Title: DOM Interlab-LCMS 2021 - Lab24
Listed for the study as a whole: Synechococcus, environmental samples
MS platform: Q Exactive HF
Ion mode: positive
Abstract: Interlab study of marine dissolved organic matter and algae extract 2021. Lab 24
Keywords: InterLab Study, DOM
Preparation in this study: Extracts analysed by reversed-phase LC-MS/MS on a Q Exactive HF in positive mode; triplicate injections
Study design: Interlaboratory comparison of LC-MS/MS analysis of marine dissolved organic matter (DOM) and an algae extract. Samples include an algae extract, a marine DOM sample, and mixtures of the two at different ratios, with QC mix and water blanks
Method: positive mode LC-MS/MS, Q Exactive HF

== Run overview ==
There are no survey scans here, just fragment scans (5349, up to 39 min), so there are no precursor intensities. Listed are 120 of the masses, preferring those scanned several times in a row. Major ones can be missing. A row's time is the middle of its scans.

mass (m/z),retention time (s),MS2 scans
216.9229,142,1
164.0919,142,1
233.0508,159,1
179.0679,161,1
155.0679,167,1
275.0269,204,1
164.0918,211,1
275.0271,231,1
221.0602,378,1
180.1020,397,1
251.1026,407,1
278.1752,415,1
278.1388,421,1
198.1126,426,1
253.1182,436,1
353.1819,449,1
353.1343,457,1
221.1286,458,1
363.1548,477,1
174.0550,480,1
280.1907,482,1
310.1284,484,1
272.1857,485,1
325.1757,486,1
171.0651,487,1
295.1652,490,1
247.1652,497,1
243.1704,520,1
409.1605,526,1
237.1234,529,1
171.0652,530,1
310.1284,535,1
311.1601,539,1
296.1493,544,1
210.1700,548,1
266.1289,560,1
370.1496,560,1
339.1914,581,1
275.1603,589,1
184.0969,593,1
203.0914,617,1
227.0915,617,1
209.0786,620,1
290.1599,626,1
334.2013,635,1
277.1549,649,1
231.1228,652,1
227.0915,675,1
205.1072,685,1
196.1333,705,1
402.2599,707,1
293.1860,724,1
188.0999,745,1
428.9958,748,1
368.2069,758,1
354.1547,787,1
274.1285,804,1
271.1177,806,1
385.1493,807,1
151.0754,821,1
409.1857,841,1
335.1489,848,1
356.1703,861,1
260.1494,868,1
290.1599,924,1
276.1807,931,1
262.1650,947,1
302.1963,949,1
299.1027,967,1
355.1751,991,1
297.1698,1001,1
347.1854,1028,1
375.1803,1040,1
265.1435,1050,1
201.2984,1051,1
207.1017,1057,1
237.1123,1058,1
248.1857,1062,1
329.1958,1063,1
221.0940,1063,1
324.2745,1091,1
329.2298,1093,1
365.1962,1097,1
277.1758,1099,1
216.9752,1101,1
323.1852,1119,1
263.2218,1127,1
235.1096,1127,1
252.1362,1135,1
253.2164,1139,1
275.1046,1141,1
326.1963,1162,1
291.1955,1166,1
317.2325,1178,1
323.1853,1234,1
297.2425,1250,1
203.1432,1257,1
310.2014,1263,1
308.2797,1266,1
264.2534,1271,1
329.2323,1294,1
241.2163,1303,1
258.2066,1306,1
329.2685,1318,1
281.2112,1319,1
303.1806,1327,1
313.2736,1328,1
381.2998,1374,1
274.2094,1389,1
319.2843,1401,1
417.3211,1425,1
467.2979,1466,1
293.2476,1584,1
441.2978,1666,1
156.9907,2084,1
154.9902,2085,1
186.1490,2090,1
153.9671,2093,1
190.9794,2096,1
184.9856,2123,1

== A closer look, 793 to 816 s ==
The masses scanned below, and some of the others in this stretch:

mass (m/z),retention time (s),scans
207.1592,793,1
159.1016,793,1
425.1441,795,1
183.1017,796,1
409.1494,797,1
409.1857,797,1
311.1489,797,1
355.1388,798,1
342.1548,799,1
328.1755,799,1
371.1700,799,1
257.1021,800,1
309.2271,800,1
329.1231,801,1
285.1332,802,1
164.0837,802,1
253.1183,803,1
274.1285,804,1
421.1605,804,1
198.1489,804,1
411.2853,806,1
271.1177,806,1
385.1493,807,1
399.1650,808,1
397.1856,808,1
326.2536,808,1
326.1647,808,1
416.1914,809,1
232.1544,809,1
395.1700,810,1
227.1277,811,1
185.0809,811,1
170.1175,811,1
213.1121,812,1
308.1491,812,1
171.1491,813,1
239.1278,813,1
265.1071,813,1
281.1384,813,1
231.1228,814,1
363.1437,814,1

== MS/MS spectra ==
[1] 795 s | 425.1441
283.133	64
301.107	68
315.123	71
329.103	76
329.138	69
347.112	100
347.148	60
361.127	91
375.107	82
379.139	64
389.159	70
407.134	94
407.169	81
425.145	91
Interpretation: Ion C20H25O10+, likely [M+H]+ of C20H24O10; structure open.
Fragment ions:
425.145 precursor
407.134 C20H23O9+ (loss of H2O)
379.139 C19H23O8+ (loss of CH2O2)
375.107 C19H19O8+
347.112 C18H19O7+ (loss of C2H6O3)
329.138 C19H21O5+ (loss of CH4O5)
329.103 C18H17O6+
315.123 C18H19O5+
301.107 C17H17O5+
283.133 C18H19O3+

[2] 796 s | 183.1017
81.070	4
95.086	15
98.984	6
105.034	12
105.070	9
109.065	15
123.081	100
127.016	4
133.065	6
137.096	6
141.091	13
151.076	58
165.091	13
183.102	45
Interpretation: Level 3: related to the [M+H-H2O]+ ion of Vanylglycol, COc1cc(C(O)CO)ccc1O, with +CH4 (+16.0313 Da). (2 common, 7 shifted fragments) That gives C10H15O3+. The scaffold is a hypothesis.
Fragment ions:
183.102 precursor
165.091 C10H13O2+ (loss of H2O)
151.076 C9H11O2+ (loss of CH4O)
141.091 C8H13O2+ (loss of C2H2O)
137.096 C9H13O+ (loss of CH2O2)
123.081 C8H11O+ (loss of C2H4O2)
109.065 C7H9O+ (loss of C3H6O2)
95.086 C7H11+ (loss of C3H4O3)

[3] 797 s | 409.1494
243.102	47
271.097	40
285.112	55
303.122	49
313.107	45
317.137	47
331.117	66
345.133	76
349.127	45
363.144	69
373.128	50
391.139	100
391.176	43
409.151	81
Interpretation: Ion C20H25O9+, likely [M+H]+ of C20H24O9; structure open.
Fragment ions:
409.151 precursor
391.139 C20H23O8+ (loss of H2O)
373.128 C20H21O7+ (loss of 2 H2O)
363.144 C19H23O7+ (loss of CH2O2)
345.133 C19H21O6+ (loss of CH2O2 + H2O)
313.107 C18H17O5+
303.122 C17H19O5+
285.112 C17H17O4+
271.097 C16H15O4+
243.102 C15H15O3+

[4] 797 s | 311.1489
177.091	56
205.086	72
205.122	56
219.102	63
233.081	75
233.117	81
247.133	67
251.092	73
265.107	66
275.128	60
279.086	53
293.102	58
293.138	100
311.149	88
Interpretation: Ion C16H23O6+, likely [M+H]+ of C16H22O6; structure open.
Fragment ions:
311.149 precursor
293.138 C16H21O5+ (loss of H2O)
275.128 C16H19O4+ (loss of 2 H2O)
265.107 C14H17O5+ (loss of C2H6O)
251.092 C13H15O5+ (loss of C3H8O)
247.133 C15H19O3+ (loss of CH2O2 + H2O)
233.117 C14H17O3+ (loss of C2H6O3)
233.081 C13H13O4+
219.102 C13H15O3+ (loss of C3H8O3)
205.122 C13H17O2+
205.086 C12H13O3+
177.091 C11H13O2+

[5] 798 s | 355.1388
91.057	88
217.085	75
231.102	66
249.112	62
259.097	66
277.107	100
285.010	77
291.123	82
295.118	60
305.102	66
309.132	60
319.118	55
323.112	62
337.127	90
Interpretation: Ion C17H23O8+, likely [M+H]+ of C17H22O8; structure open.
Fragment ions:
323.112 C16H19O7+ (loss of CH4O)
319.118 C17H19O6+ (loss of 2 H2O)
305.102 C16H17O6+
295.118 C15H19O6+ (loss of C2H4O2)
291.123 C16H19O5+ (loss of CH2O2 + H2O)
277.107 C15H17O5+ (loss of C2H6O3)
259.097 C15H15O4+
249.112 C14H17O4+
231.102 C14H15O3+
217.085 C13H13O3+

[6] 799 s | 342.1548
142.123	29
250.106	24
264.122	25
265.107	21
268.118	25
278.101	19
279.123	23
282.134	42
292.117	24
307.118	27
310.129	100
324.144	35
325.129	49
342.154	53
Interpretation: Composition C16H24NO7+; not identified further.
Fragment ions:
342.154 precursor
325.129 C16H21O7+ (loss of NH3)
324.144 C16H22NO6+ (loss of H2O)
310.129 C15H20NO6+ (loss of CH4O)
307.118 C16H19O6+ (loss of H2O + NH3)
282.134 C14H20NO5+ (loss of C2H4O2)
279.123 C15H19O5+ (loss of CH5NO2)
268.118 C13H18NO5+ (loss of C3H6O2)
265.107 C14H17O5+ (loss of C2H7NO2)
142.123 C8H16NO+

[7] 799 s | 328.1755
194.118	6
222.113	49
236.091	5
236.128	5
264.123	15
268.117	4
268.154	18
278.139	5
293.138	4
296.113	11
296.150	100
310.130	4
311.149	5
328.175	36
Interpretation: Composition C16H26NO6+; not identified further.
Fragment ions:
328.175 precursor
311.149 C16H23O6+ (loss of NH3)
296.150 C15H22NO5+ (loss of CH4O)
278.139 C15H20NO4+
268.154 C14H22NO4+ (loss of C2H4O2)
264.123 C14H18NO4+
236.128 C13H18NO3+ (loss of C3H8O3)
222.113 C12H16NO3+
194.118 C11H16NO2+

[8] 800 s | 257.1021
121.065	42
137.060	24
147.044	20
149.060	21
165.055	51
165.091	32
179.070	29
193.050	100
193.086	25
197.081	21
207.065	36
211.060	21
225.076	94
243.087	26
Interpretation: Composition C12H17O6+; not identified further.
Fragment ions:
243.087 C11H15O6+ (loss of CH2)
225.076 C11H13O5+ (loss of CH4O)
211.060 C10H11O5+ (loss of C2H6O)
207.065 C11H11O4+
197.081 C10H13O4+ (loss of C2H4O2)
193.086 C11H13O3+ (loss of CH2O2 + H2O)
193.050 C10H9O4+
179.070 C10H11O3+ (loss of C2H6O3)
165.091 C10H13O2+ (loss of C2H4O4)
165.055 C9H9O3+ (loss of C3H8O3)
149.060 C9H9O2+
147.044 C9H7O2+
137.060 C8H9O2+
121.065 C8H9O+

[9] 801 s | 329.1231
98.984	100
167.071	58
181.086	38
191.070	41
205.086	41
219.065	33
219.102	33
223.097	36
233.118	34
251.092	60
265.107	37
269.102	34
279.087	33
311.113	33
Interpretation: Ion C15H21O8+, likely [M+H]+ of C15H20O8; structure open.
Possible structures for C15H20O8 [M+H]+ (probability):
CC1CC(O)C2(O)C13CC(OC(=O)C3O)C1(O)C(=O)OCC12C: 0.26
COC(=O)CC(C(=O)OC)C1C=C(C)C(C(=O)O)C(C(=O)O)C1: 0.13
COC(=O)C1C2CCC(C1C(=O)O)C(C(=O)OC)C2C(=O)OC: 0.07
COC(=O)CC(C(=O)OC)C1CC(C(=O)O)C(C(=O)O)C=C1C: 0.05
CC1C(O)CC2(O)C13CC(OC(=O)C3O)C1(O)C(=O)OCC12C: 0.04
something else: 0.45
Fragment ions:
311.113 C15H19O7+ (loss of H2O)
279.087 C14H15O6+
269.102 C13H17O6+ (loss of C2H4O2)
265.107 C14H17O5+ (loss of CH2O2 + H2O)
251.092 C13H15O5+ (loss of C2H6O3)
233.118 C14H17O3+ (loss of CH4O5)
223.097 C12H15O4+
219.102 C13H15O3+
219.065 C12H11O4+
205.086 C12H13O3+
191.070 C11H11O3+
181.086 C10H13O3+
167.071 C9H11O3+

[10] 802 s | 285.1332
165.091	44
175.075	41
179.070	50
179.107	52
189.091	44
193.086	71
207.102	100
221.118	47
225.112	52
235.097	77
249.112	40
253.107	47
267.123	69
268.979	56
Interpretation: Ion C14H21O6+, likely [M+H]+ of C14H20O6; structure open.
Fragment ions:
267.123 C14H19O5+ (loss of H2O)
253.107 C13H17O5+ (loss of CH4O)
249.112 C14H17O4+ (loss of 2 H2O)
235.097 C13H15O4+
225.112 C12H17O4+ (loss of C2H4O2)
221.118 C13H17O3+ (loss of CH2O2 + H2O)
207.102 C12H15O3+ (loss of C2H6O3)
193.086 C11H13O3+ (loss of C3H8O3)
189.091 C12H13O2+
179.107 C11H15O2+
179.070 C10H11O3+
175.075 C11H11O2+
165.091 C10H13O2+

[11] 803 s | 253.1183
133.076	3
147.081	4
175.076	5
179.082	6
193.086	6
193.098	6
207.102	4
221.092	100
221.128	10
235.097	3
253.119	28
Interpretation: Ion C12H17N2O4+, likely [M+H]+ of C12H16N2O4; structure open.
Possible structures for C12H16N2O4 [M+H]+ (probability):
COC(=O)CCc1cnc(CCC(=O)OC)nc1: 0.05
methyl 3-[5-(3-methoxy-3-oxopropyl)pyrazin-2-yl]propanoate, COC(=O)CCc1cnc(CCC(=O)OC)cn1: 0.05
something else: 0.90
Fragment ions:
253.119 precursor
221.092 C11H13N2O3+ (loss of CH4O)
193.098 C10H13N2O2+ (loss of C2H4O2)
193.086 C11H13O3+ (loss of CH4N2O)
179.082 C9H11N2O2+ (loss of C3H6O2)
175.076 C11H11O2+ (loss of CH6N2O2)

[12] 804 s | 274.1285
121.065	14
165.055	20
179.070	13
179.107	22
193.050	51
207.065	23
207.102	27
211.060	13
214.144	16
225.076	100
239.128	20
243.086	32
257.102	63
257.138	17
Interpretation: Ion C12H20NO6+, likely [M+NH4]+ of C12H16O6; structure open.
Fragment ions:
257.102 C12H17O6+ (loss of NH3)
243.086 C11H15O6+ (loss of CH5N)
225.076 C11H13O5+
211.060 C10H11O5+
207.065 C11H11O4+
193.050 C10H9O4+
179.107 C11H15O2+ (loss of CH5NO4)
179.070 C10H11O3+
165.055 C9H9O3+
121.065 C8H9O+

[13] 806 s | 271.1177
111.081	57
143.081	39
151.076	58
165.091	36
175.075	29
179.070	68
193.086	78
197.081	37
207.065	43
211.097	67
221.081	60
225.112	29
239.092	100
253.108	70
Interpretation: Composition C13H19O6+; not identified further.
Fragment ions:
253.108 C13H17O5+ (loss of H2O)
239.092 C12H15O5+ (loss of CH4O)
225.112 C12H17O4+ (loss of CH2O2)
221.081 C12H13O4+
211.097 C11H15O4+ (loss of C2H4O2)
207.065 C11H11O4+
197.081 C10H13O4+ (loss of C3H6O2)
193.086 C11H13O3+ (loss of C2H6O3)
179.070 C10H11O3+ (loss of C3H8O3)
175.075 C11H11O2+
165.091 C10H13O2+
151.076 C9H11O2+
111.081 C7H11O+

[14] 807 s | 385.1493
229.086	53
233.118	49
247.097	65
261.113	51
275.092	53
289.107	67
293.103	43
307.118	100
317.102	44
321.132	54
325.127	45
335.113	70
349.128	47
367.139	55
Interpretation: Ion C18H25O9+, likely [M+H]+ of C18H24O9; structure open.
Fragment ions:
367.139 C18H23O8+ (loss of H2O)
349.128 C18H21O7+ (loss of 2 H2O)
335.113 C17H19O7+
317.102 C17H17O6+
307.118 C16H19O6+ (loss of C2H6O3)
293.103 C15H17O6+ (loss of C3H8O3)
289.107 C16H17O5+
275.092 C15H15O5+
261.113 C15H17O4+
247.097 C14H15O4+
233.118 C14H17O3+

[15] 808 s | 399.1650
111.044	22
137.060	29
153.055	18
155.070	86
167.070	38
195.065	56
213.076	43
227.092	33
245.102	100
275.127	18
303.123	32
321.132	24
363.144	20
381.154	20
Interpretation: Ion C19H27O9+, likely [M+H]+ of C19H26O9; structure open.
Fragment ions:
381.154 C19H25O8+ (loss of H2O)
363.144 C19H23O7+ (loss of 2 H2O)
303.123 C17H19O5+
275.127 C16H19O4+
245.102 C11H17O6+
227.092 C11H15O5+
213.076 C10H13O5+
195.065 C10H11O4+
167.070 C9H11O3+
155.070 C8H11O3+
153.055 C8H9O3+
137.060 C8H9O2+
111.044 C6H7O2+

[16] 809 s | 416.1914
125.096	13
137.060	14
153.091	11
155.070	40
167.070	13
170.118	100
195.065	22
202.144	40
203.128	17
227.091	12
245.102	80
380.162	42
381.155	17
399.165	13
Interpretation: Appears at about the same time as scan 15, and the two masses fit one molecule, C19H26O9, as [M+H]+ there and [M+NH4]+ here. The ion is then C19H30NO9+.
Fragment ions:
399.165 C19H27O9+ (loss of NH3)
381.155 C19H25O8+ (loss of H2O + NH3)
245.102 C11H17O6+
227.091 C11H15O5+
203.128 C10H19O4+
202.144 C10H20NO3+
195.065 C10H11O4+
170.118 C9H16NO2+
167.070 C9H11O3+
155.070 C8H11O3+
153.091 C9H13O2+
137.060 C8H9O2+
125.096 C8H13O+

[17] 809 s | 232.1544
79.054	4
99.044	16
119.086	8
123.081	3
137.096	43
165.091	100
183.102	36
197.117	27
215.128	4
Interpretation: Composition C11H22NO4+; not identified further.
Fragment ions:
197.117 C11H17O3+ (loss of H2O + NH3)
183.102 C10H15O3+
165.091 C10H13O2+
137.096 C9H13O+
119.086 C9H11+
99.044 C5H7O2+
79.054 C6H7+

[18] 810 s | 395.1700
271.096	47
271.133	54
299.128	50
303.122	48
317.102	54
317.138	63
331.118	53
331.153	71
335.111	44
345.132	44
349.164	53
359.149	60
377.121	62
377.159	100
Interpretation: Ion C20H27O8+, likely [M+H]+ of C20H26O8; structure open.
Fragment ions:
377.159 C20H25O7+ (loss of H2O)
359.149 C20H23O6+ (loss of 2 H2O)
349.164 C19H25O6+ (loss of CH2O2)
331.118 C18H19O6+
317.138 C18H21O5+ (loss of C2H6O3)
317.102 C17H17O6+
299.128 C18H19O4+
271.133 C17H19O3+

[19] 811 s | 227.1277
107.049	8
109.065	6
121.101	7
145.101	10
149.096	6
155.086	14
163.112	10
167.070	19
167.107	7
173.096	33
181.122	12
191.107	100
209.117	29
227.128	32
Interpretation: Ion C12H19O4+, likely [M+H]+ of C12H18O4; structure open.
Fragment ions:
227.128 precursor
209.117 C12H17O3+ (loss of H2O)
191.107 C12H15O2+ (loss of 2 H2O)
181.122 C11H17O2+ (loss of CH2O2)
173.096 C12H13O+ (loss of 3 H2O)
167.107 C10H15O2+ (loss of C2H4O2)
167.070 C9H11O3+ (loss of C3H8O)
163.112 C11H15O+ (loss of CH2O2 + H2O)
155.086 C12H11+
149.096 C10H13O+ (loss of C2H6O3)
145.101 C11H13+
121.101 C9H13+
109.065 C7H9O+
107.049 C7H7O+

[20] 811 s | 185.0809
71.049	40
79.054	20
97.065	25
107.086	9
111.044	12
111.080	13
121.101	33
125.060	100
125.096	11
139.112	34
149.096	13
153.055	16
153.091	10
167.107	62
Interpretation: Composition C9H13O4+; not identified further.
Fragment ions:
153.055 C8H9O3+ (loss of CH4O)
125.060 C7H9O2+ (loss of C2H4O2)
111.080 C7H11O+ (loss of C2H2O3)
111.044 C6H7O2+ (loss of C3H6O2)
107.086 C8H11+ (loss of CH2O4)
97.065 C6H9O+ (loss of C3H4O3)
79.054 C6H7+
71.049 C4H7O+

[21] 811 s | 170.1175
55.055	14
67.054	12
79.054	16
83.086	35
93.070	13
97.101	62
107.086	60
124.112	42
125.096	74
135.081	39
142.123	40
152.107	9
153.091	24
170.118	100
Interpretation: Composition C9H16NO2+; not identified further.
Fragment ions:
170.118 precursor
153.091 C9H13O2+ (loss of NH3)
152.107 C9H14NO+ (loss of H2O)
142.123 C8H16NO+ (loss of CO)
135.081 C9H11O+ (loss of H2O + NH3)
125.096 C8H13O+ (loss of CH3NO)
124.112 C8H14N+ (loss of CH2O2)
107.086 C8H11+ (loss of CH5NO2)
97.101 C7H13+ (loss of C2H3NO2)
93.070 C7H9+ (loss of C2H7NO2)
83.086 C6H11+ (loss of C3H5NO2)
79.054 C6H7+ (loss of C3H9NO2)
67.054 C5H7+
55.055 C4H7+

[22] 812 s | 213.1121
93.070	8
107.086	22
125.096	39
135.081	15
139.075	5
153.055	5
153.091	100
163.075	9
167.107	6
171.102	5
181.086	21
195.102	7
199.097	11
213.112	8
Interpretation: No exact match. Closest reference: Genipin, COC(=O)C1=COC(O)C2C(CO)=CCC12 ([M+H-H2O]+ 209.0808), shifted by +4.0313 (+H4). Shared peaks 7, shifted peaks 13. Ion formula C11H17O4+. The link is tentative.
Fragment ions:
213.112 precursor
199.097 C10H15O4+ (loss of CH2)
195.102 C11H15O3+ (loss of H2O)
181.086 C10H13O3+ (loss of CH4O)
171.102 C9H15O3+ (loss of C2H2O)
167.107 C10H15O2+ (loss of CH2O2)
163.075 C10H11O2+
153.091 C9H13O2+ (loss of C2H4O2)
135.081 C9H11O+ (loss of C2H6O3)
125.096 C8H13O+ (loss of C3H4O3)
107.086 C8H11+
93.070 C7H9+

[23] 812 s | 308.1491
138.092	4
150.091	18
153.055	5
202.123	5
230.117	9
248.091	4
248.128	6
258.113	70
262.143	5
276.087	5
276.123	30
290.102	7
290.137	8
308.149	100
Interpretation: Ion C16H22NO5+, likely [M+H]+ of C16H21NO5; structure open.
Fragment ions:
308.149 precursor
276.123 C15H18NO4+ (loss of CH4O)
258.113 C15H16NO3+
248.128 C14H18NO3+ (loss of C2H4O2)
230.117 C14H16NO2+ (loss of C2H6O3)
202.123 C13H16NO+
153.055 C8H9O3+
150.091 C9H12NO+
138.092 C8H12NO+

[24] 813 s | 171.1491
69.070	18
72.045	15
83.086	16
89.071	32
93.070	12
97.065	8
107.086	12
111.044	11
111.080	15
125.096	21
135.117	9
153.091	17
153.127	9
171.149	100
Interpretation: Ion C9H19N2O+, likely [M+H]+ of C9H18N2O; structure open.
Possible structures for C9H18N2O [M+H]+ (probability):
3-Cyclohexyl-1,1-dimethylurea, CN(C)C(=O)NC1CCCCC1: 0.22
something else: 0.78
Fragment ions:
171.149 precursor
125.096 C8H13O+ (loss of CH6N2)
111.080 C7H11O+ (loss of C2H8N2)
107.086 C8H11+
97.065 C6H9O+ (loss of C3H10N2)
93.070 C7H9+
89.071 C3H9N2O+ (loss of C6H10)
83.086 C6H11+ (loss of C3H8N2O)
72.045 C3H6NO+ (loss of C6H13N)
69.070 C5H9+

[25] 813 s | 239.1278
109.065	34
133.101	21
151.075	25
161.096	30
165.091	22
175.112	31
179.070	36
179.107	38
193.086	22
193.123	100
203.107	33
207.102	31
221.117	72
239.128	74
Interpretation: Composition C13H19O4+; not identified further.
Fragment ions:
239.128 precursor
221.117 C13H17O3+ (loss of H2O)
207.102 C12H15O3+ (loss of CH4O)
203.107 C13H15O2+ (loss of 2 H2O)
193.123 C12H17O2+ (loss of CH2O2)
193.086 C11H13O3+ (loss of C2H6O)
179.107 C11H15O2+ (loss of C2H4O2)
179.070 C10H11O3+ (loss of C3H8O)
175.112 C12H15O+ (loss of CH2O2 + H2O)
165.091 C10H13O2+ (loss of C3H6O2)
161.096 C11H13O+ (loss of C2H6O3)
151.075 C9H11O2+ (loss of C4H8O2)
133.101 C10H13+
109.065 C7H9O+

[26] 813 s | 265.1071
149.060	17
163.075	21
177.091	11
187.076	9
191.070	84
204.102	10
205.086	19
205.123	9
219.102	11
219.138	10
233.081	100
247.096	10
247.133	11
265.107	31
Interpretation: Composition C14H17O5+; not identified further.
Fragment ions:
265.107 precursor
247.096 C14H15O4+ (loss of H2O)
233.081 C13H13O4+ (loss of CH4O)
219.102 C13H15O3+ (loss of CH2O2)
205.086 C12H13O3+ (loss of C2H4O2)
191.070 C11H11O3+ (loss of C3H6O2)
187.076 C12H11O2+ (loss of C2H6O3)
177.091 C11H13O2+ (loss of C3H4O3)
163.075 C10H11O2+
149.060 C9H9O2+

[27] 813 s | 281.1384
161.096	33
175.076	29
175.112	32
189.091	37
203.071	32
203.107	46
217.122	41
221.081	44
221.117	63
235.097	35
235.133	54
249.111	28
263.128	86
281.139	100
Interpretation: Composition C15H21O5+; not identified further.
Fragment ions:
281.139 precursor
263.128 C15H19O4+ (loss of H2O)
235.133 C14H19O3+ (loss of CH2O2)
235.097 C13H15O4+ (loss of C2H6O)
221.117 C13H17O3+ (loss of C2H4O2)
221.081 C12H13O4+ (loss of C3H8O)
217.122 C14H17O2+ (loss of CH2O2 + H2O)
203.107 C13H15O2+ (loss of C2H6O3)
203.071 C12H11O3+
189.091 C12H13O2+ (loss of C3H8O3)
175.112 C12H15O+
175.076 C11H11O2+
161.096 C11H13O+

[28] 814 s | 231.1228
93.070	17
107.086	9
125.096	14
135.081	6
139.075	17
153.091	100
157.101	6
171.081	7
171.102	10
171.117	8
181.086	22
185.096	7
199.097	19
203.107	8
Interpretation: Ion C11H19O5+, likely [M+H]+ of C11H18O5; structure open.
Fragment ions:
199.097 C10H15O4+ (loss of CH4O)
181.086 C10H13O3+
171.102 C9H15O3+ (loss of C2H4O2)
153.091 C9H13O2+ (loss of C2H6O3)
139.075 C8H11O2+ (loss of C3H8O3)
135.081 C9H11O+
125.096 C8H13O+
107.086 C8H11+
93.070 C7H9+

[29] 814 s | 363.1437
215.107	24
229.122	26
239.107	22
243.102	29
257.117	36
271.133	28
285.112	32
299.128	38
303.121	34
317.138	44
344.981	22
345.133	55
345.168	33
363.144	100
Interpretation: Composition C19H23O7+; not identified further.
Fragment ions:
363.144 precursor
345.133 C19H21O6+ (loss of H2O)
317.138 C18H21O5+ (loss of CH2O2)
299.128 C18H19O4+ (loss of CH2O2 + H2O)
285.112 C17H17O4+ (loss of C2H6O3)
271.133 C17H19O3+ (loss of C2H4O4)
257.117 C16H17O3+
243.102 C15H15O3+
239.107 C16H15O2+
229.122 C15H17O2+
215.107 C14H15O2+

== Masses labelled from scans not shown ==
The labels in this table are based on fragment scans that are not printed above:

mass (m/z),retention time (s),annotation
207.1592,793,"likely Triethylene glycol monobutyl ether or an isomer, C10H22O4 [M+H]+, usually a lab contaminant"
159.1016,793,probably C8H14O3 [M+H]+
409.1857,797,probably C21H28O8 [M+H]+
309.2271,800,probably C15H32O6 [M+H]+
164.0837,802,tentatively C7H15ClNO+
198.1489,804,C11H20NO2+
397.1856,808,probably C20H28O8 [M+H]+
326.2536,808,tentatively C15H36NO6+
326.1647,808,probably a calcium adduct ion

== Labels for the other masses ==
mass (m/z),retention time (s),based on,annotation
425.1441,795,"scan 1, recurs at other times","probably C20H24O10 [M+H]+ (perhaps background, or a peak's tail)"
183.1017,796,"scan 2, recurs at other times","C10H15O3+ (perhaps background, or a peak's tail)"
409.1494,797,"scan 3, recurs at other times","probably C20H24O9 [M+H]+ (perhaps background, or a peak's tail)"
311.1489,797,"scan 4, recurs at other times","probably C16H22O6 [M+H]+ (perhaps background, or a peak's tail)"
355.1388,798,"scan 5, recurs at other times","probably C17H22O8 [M+H]+ (perhaps background, or a peak's tail)"
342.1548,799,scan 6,C16H24NO7+
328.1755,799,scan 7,C16H26NO6+
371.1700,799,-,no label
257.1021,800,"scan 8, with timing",probably [M+H]+ of the molecule that gives 274.1285 (C12H16O6)
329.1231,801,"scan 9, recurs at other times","probably C15H20O8 [M+H]+ (perhaps background, or a peak's tail)"
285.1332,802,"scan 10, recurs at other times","probably C14H20O6 [M+H]+ (perhaps background, or a peak's tail)"
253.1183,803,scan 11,probably C12H16N2O4 [M+H]+
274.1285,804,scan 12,probably C12H16O6 [M+NH4]+
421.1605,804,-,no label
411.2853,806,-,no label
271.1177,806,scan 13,C13H19O6+
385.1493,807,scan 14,probably C18H24O9 [M+H]+
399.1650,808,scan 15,probably C19H26O9 [M+H]+
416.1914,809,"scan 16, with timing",probably [M+NH4]+ of the molecule that gives 399.1650 (C19H26O9)
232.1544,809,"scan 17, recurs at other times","C11H22NO4+ (perhaps background, or a peak's tail)"
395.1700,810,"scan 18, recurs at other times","probably C20H26O8 [M+H]+ (perhaps background, or a peak's tail)"
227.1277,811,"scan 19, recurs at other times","probably C12H18O4 [M+H]+ (perhaps background, or a peak's tail)"
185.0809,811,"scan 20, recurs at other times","C9H13O4+ (perhaps background, or a peak's tail)"
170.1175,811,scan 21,C9H16NO2+
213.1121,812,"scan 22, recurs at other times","C11H17O4+ (perhaps background, or a peak's tail)"
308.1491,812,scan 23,probably C16H21NO5 [M+H]+
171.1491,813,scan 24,probably C9H18N2O [M+H]+
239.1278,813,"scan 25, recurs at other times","C13H19O4+ (perhaps background, or a peak's tail)"
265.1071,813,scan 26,C14H17O5+
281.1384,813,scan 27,C15H21O5+
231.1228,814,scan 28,probably C11H18O5 [M+H]+
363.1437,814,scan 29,C19H23O7+

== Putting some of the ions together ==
- At 804 s, 2 masses probably come from one molecule, C12H16O6: 274.1285 [M+NH4]+ and 257.1021 [M+H]+.
- At 808 s, 2 masses probably come from one molecule, C19H26O9: 399.1650 [M+H]+ and 416.1914 [M+NH4]+.